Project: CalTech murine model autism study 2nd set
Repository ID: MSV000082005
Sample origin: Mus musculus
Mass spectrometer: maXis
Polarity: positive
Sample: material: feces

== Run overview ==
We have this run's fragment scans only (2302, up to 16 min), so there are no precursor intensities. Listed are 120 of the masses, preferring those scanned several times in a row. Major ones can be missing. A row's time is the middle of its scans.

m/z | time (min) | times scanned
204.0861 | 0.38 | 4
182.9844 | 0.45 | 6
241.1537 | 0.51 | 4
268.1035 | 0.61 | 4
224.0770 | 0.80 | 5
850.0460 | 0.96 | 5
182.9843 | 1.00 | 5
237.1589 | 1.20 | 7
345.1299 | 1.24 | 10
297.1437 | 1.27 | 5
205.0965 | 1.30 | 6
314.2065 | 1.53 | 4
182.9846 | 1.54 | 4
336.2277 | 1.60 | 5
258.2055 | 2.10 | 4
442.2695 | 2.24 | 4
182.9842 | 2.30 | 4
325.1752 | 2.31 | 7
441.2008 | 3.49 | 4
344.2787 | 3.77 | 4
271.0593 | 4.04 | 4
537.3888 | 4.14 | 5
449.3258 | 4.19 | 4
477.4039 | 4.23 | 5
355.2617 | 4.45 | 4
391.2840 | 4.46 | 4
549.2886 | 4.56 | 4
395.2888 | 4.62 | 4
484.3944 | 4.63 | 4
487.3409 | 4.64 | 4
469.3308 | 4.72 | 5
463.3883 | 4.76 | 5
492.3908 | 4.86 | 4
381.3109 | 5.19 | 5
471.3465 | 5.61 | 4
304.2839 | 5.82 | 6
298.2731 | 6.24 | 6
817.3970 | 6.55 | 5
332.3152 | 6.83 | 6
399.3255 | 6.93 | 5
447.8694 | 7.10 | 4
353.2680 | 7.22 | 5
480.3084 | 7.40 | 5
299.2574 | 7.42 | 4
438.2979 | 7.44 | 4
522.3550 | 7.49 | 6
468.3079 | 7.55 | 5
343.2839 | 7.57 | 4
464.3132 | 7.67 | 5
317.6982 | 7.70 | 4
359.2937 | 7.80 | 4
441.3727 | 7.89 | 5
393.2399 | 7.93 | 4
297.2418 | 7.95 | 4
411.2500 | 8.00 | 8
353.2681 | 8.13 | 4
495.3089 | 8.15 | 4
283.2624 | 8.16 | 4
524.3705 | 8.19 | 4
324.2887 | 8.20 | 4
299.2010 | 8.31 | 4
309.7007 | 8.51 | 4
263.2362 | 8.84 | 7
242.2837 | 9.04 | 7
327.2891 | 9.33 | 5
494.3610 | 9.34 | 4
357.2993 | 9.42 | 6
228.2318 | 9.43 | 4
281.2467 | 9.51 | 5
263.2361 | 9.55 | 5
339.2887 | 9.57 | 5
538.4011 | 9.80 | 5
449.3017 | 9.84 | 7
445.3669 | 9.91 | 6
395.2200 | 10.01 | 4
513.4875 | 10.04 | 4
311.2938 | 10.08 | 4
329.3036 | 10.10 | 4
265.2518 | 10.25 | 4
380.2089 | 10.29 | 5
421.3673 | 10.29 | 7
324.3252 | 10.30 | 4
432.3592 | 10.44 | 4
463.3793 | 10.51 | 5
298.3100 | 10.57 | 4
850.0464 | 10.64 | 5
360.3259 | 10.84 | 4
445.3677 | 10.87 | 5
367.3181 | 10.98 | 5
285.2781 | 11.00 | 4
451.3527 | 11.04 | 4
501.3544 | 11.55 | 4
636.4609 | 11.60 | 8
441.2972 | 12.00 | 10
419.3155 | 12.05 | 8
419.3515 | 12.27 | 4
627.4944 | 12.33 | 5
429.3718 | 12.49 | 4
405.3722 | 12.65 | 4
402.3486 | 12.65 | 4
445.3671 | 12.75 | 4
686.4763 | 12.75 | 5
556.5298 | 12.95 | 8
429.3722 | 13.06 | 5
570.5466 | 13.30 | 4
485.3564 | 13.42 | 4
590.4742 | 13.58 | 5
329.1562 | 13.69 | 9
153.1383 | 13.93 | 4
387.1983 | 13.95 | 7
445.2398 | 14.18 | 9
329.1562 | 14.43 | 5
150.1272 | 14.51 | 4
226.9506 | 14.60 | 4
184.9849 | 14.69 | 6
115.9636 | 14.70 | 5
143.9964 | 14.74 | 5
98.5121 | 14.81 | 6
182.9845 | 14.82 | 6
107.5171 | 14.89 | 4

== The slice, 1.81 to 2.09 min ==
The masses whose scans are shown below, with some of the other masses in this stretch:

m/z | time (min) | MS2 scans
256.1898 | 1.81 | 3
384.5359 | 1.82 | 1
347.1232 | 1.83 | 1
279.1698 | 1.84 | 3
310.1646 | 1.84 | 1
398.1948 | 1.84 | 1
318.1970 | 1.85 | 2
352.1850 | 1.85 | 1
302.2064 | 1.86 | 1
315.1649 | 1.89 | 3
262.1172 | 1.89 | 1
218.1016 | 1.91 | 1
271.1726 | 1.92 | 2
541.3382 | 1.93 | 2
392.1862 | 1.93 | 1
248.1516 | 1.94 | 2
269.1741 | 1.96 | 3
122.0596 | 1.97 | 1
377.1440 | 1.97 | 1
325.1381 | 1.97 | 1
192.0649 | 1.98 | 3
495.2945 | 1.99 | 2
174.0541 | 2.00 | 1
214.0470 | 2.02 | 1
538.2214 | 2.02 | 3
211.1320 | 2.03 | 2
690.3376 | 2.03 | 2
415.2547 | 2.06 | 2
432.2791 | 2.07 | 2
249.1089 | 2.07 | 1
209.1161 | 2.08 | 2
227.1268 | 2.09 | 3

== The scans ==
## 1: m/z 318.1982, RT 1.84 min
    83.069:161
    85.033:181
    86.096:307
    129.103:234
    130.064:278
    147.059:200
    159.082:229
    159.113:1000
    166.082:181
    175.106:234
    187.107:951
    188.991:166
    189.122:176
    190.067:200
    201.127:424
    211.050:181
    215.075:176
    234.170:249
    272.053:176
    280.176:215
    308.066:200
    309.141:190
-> Fragments with one fitting formula: 130.064 C9H8N+, 86.096 C5H12N+. No confident formula. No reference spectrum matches.

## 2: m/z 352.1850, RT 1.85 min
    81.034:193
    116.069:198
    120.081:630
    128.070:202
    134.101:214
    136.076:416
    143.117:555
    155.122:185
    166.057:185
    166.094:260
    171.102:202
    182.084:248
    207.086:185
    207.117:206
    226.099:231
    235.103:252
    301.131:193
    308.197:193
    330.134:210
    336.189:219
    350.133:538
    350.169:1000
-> Fragments with one fitting formula: 120.081 C8H10N+, 116.069 C5H10NO2+. No confident formula. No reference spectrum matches.

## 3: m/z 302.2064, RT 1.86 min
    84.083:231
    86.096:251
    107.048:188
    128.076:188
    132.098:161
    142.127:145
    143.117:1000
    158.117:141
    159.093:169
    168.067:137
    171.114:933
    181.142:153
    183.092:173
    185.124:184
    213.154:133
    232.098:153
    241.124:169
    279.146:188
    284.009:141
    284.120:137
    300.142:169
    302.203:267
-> Composition C14H28N3O4+; not identified further. This scan alone may not settle the call.

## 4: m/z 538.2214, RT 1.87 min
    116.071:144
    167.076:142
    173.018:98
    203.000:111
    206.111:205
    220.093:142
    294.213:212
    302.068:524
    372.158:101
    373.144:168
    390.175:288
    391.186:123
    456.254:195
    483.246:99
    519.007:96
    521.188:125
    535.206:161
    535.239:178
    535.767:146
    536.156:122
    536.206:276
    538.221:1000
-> C25H36N3O8S+; most likely C25H35N3O8S as [M+H]+. No structure assigned. This scan alone may not settle the call.
Fragment ions:
167.076: C9H13NS+•
173.018: C5H5N2O5+
203.000: C7H7O5S+
206.111: C13H18S+•
302.068: C12H16NO6S+
538.221: precursor

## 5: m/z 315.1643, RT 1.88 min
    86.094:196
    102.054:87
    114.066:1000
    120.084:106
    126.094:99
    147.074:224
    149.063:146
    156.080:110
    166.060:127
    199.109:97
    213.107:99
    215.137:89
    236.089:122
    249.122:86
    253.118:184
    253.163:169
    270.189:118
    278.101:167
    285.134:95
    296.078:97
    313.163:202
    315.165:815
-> Fragments with one fitting formula: 156.080 C11H10N+, 102.054 C4H8NO2+. No confident formula. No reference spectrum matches.

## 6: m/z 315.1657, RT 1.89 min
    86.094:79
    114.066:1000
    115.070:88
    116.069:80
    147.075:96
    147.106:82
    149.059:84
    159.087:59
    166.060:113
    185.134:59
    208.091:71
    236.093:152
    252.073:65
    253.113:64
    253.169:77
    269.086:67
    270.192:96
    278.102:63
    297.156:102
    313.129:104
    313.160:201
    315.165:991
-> Fragments with one fitting formula: 147.075 C5H11N2O3+, 116.069 C5H10NO2+. No confident formula. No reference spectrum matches.

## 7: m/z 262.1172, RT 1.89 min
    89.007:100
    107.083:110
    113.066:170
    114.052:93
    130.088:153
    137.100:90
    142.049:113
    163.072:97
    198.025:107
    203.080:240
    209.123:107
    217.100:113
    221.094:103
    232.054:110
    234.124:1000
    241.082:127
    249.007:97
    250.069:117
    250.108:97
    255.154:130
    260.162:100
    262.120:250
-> Tentatively Imazapyr, CC(C)C1(C)NC(c2ncccc2C(=O)O)=NC1=O (C13H15N3O3, [M+H]+). This scan alone may not settle the call.
Fragment ions:
142.049: C6H8NO3+ loss of C7H8N2
203.080: C11H11N2O2+ loss of C2H5NO
234.124: C12H16N3O2+ loss of CO
262.120: precursor
Possible structures for C13H15N3O3 [M+H]+ (probability):
Imazapyr, CC(C)C1(C)NC(c2ncccc2C(=O)O)=NC1=O, p=55%
other, p=45%

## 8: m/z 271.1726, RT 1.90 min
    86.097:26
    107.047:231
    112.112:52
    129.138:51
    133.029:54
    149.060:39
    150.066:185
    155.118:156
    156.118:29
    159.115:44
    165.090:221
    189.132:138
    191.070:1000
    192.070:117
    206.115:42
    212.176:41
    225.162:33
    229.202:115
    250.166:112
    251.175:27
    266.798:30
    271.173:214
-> Fragments with one fitting formula: 129.138 C7H17N2+, 112.112 C7H14N+. No confident formula. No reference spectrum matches.

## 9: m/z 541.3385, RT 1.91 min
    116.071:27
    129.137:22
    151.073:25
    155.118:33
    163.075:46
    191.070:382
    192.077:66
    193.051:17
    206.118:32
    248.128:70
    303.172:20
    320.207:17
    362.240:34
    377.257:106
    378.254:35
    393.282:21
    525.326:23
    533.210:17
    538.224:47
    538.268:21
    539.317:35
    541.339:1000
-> C30H45N4O5+; most likely C30H44N4O5 as [M+H]+. No structure assigned. This scan alone may not settle the call.
Fragment ions:
116.071: C5H10NO2+
129.137: C7H17N2+
155.118: C8H15N2O+
163.075: C10H11O2+
191.070: C11H11O3+
192.077: C9H10N3O2+
206.118: C12H16NO2+
248.128: C14H18NO3+
362.240: C20H32N3O3+ loss of C10H13NO2
377.257: C25H33N2O+ loss of C5H12N2O4
378.254: C24H32N3O+ loss of C6H13NO4
393.282: C21H37N4O3+ loss of C9H8O2
541.339: precursor

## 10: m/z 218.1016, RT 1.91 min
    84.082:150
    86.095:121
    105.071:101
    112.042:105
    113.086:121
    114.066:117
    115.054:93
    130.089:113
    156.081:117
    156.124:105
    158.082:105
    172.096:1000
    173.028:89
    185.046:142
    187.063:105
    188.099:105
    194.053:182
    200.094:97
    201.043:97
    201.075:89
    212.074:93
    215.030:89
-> C9H16NO5+; most likely C9H15NO5 as [M+H]+. No structure assigned.

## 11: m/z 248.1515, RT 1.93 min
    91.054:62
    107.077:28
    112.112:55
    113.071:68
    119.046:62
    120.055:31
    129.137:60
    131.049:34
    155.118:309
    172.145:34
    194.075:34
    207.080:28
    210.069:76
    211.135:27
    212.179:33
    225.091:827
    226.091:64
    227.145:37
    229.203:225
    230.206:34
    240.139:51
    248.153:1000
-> Fragments with one fitting formula: 129.137 C7H17N2+, 113.071 C5H9N2O+, 112.112 C7H14N+. No confident formula. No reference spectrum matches.

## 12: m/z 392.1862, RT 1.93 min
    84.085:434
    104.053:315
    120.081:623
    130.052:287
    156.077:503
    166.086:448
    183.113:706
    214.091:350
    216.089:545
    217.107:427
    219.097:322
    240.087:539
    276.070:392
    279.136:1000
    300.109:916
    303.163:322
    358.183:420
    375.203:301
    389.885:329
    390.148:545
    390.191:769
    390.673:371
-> Fragments with one fitting formula: 120.081 C8H10N+. No confident formula. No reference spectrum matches.

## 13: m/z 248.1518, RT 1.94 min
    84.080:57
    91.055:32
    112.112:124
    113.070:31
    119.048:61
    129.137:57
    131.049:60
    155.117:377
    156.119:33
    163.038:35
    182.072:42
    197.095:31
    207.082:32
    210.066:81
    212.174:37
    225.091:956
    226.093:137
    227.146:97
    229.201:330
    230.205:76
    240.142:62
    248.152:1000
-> Fragments with one fitting formula: 129.137 C7H17N2+, 112.112 C7H14N+, 84.080 C5H10N+. No confident formula. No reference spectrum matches.

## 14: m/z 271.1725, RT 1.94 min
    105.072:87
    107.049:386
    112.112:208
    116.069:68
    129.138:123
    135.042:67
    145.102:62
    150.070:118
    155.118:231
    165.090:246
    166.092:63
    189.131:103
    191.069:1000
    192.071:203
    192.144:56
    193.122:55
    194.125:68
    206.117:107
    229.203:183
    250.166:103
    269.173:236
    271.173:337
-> Fragments with one fitting formula: 129.138 C7H17N2+, 116.069 C5H10NO2+, 112.112 C7H14N+. No confident formula. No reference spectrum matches.

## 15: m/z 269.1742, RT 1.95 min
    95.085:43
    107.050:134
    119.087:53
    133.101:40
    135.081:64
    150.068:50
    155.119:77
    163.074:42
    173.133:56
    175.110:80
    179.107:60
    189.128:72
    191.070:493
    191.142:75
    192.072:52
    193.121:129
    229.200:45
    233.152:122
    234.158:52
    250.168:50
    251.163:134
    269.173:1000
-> C15H25O4+; most likely C15H24O4 as [M+H]+. No structure assigned.

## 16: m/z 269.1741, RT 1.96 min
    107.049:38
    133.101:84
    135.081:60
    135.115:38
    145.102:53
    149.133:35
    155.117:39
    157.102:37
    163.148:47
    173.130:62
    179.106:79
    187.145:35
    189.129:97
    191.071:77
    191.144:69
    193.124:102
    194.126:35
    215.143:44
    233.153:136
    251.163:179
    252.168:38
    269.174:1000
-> C15H25O4+; most likely C15H24O4 as [M+H]+. No structure assigned. This scan alone may not settle the call.
Fragment ions:
107.049: C7H7O+ loss of C8H18O3
133.101: C10H13+ loss of C5H12O4
135.081: C9H11O+ loss of C6H14O3
135.115: C10H15+ loss of C5H10O4
149.133: C11H17+ loss of C4H8O4
163.148: C12H19+ loss of C3H6O4
179.106: C11H15O2+ loss of C4H10O2
191.144: C13H19O+ loss of C2H6O3
215.143: C15H19O+ loss of 3 H2O
233.153: C15H21O2+ loss of 2 H2O
251.163: C15H23O3+ loss of H2O
269.174: precursor

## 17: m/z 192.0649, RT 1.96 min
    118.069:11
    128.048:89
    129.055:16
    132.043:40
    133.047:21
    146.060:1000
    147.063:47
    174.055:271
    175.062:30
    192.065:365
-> Tentatively (2-oxo-2,3-dihydro-1H-indol-3-yl)acetic acid, O=C(O)CC1C(O)=Nc2ccccc21 (C10H9NO3, [M+H]+). Likely class: Indoles and derivatives.
Fragment ions:
128.048: C9H6N+ loss of CH2O2 + H2O
132.043: C8H6NO+ loss of C2H4O2
146.060: C9H8NO+ loss of CH2O2
174.055: C10H8NO2+ loss of H2O
192.065: precursor
Possible structures for C10H9NO3 [M+H]+ (probability):
(2-oxo-2,3-dihydro-1H-indol-3-yl)acetic acid, O=C(O)CC1C(O)=Nc2ccccc21, p=54%
4-hydroxy-1,2-dihydroquinoline-2-carboxylic acid, O=C(O)C1C=C(O)c2ccccc2N1, p=3%
other, p=43%

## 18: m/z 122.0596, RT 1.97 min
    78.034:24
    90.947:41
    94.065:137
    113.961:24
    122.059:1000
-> C7H8NO+; most likely C7H7NO as [M+H]+. No structure assigned.
Fragment ions:
78.034: C5H4N+ loss of C2H4O
94.065: C6H8N+ loss of CO
122.059: precursor
Possible structures for C7H7NO [M+H]+ (probability):
Formanilide, O=CNc1ccccc1, p=36%
other, p=64%

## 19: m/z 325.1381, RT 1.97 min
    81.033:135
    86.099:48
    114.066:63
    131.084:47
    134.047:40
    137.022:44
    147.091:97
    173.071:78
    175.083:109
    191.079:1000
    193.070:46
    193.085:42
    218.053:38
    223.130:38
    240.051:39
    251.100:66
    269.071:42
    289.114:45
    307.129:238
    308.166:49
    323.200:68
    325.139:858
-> Ranked ion formulas (unconfirmed): C15H21N2O6+, score 0.34. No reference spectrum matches.

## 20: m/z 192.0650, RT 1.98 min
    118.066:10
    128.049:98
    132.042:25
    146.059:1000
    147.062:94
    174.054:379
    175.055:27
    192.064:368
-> Tentatively (2-oxo-2,3-dihydro-1H-indol-3-yl)acetic acid, O=C(O)CC1C(O)=Nc2ccccc21 (C10H9NO3, [M+H]+). Likely class: Indoles and derivatives.
Fragment ions:
128.049: C9H6N+ loss of CH2O2 + H2O
146.059: C9H8NO+ loss of CH2O2
174.054: C10H8NO2+ loss of H2O
192.064: precursor
Possible structures for C10H9NO3 [M+H]+ (probability):
(2-oxo-2,3-dihydro-1H-indol-3-yl)acetic acid, O=C(O)CC1C(O)=Nc2ccccc21, p=54%
4-hydroxy-1,2-dihydroquinoline-2-carboxylic acid, O=C(O)C1C=C(O)c2ccccc2N1, p=3%
other, p=43%

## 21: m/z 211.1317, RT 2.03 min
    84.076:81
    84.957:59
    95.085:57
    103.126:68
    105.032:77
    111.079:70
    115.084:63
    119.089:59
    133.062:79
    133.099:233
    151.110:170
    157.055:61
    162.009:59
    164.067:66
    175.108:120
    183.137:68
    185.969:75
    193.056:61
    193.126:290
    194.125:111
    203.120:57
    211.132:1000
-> Ion formula probably C12H19O3+. This scan alone may not settle the call.

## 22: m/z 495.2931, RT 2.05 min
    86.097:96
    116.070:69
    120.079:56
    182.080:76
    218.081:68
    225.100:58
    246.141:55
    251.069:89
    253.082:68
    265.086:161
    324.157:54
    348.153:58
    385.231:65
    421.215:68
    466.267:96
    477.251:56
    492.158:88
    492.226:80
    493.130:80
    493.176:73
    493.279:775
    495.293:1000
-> Fragments with one fitting formula: 116.070 C5H10NO2+, 86.097 C5H12N+. No confident formula. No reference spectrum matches.

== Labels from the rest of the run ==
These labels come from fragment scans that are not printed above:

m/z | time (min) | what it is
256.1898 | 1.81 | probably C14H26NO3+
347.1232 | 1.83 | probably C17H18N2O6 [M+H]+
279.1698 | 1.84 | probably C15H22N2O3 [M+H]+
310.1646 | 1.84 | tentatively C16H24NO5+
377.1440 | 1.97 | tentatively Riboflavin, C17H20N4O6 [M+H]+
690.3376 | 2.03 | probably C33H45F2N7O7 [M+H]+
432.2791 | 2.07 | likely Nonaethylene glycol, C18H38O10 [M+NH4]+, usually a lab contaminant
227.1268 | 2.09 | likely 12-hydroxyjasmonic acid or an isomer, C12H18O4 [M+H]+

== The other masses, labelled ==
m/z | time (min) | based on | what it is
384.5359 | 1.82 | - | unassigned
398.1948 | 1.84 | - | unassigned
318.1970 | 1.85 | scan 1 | unassigned
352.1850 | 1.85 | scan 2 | unassigned
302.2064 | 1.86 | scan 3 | probably C14H28N3O4+
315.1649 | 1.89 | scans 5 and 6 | unassigned
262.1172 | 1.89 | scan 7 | tentatively Imazapyr, C13H15N3O3 [M+H]+
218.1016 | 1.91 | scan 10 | probably C9H15NO5 [M+H]+
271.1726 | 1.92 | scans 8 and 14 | unassigned
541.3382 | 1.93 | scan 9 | probably C30H44N4O5 [M+H]+
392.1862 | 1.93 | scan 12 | unassigned
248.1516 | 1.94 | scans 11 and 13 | unassigned
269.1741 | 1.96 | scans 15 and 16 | probably C15H24O4 [M+H]+
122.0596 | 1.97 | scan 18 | probably C7H7NO [M+H]+
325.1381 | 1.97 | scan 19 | unassigned
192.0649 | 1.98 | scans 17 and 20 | tentatively (2-oxo-2,3-dihydro-1H-indol-3-yl)acetic acid, C10H9NO3 [M+H]+
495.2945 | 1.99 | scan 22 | unassigned
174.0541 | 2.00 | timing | probably [M+H-H2O]+ of the molecule that gives 192.0649 (tentatively (2-oxo-2,3-dihydro-1H-indol-3-yl)acetic acid)
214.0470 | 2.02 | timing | probably [M+Na]+ of the molecule that gives 192.0649 (tentatively (2-oxo-2,3-dihydro-1H-indol-3-yl)acetic acid)
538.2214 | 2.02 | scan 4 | probably C25H35N3O8S [M+H]+
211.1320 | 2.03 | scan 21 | tentatively C12H19O3+
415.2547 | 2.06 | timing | probably [M+H]+ of the molecule that gives 432.2791 (likely Nonaethylene glycol), usually a lab contaminant
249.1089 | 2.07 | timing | probably [M+Na]+ of the molecule that gives 227.1268 (likely 12-hydroxyjasmonic acid or an isomer)
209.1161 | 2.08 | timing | probably [M+H-H2O]+ of the molecule that gives 227.1268 (likely 12-hydroxyjasmonic acid or an isomer)

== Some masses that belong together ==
- At 1.98 min, 3 masses probably come from one molecule, tentatively (2-oxo-2,3-dihydro-1H-indol-3-yl)acetic acid (C10H9NO3): 192.0649 [M+H]+, 214.0470 [M+Na]+ and 174.0541 [M+H-H2O]+.
- At 2.07 min, 2 masses probably come from one molecule, likely Nonaethylene glycol (C18H38O10), usually a lab contaminant: 432.2791 [M+NH4]+ and 415.2547 [M+H]+.
- At 2.09 min, 3 masses probably come from one molecule, likely 12-hydroxyjasmonic acid or an isomer (C12H18O4): 227.1268 [M+H]+, 249.1089 [M+Na]+ and 209.1161 [M+H-H2O]+.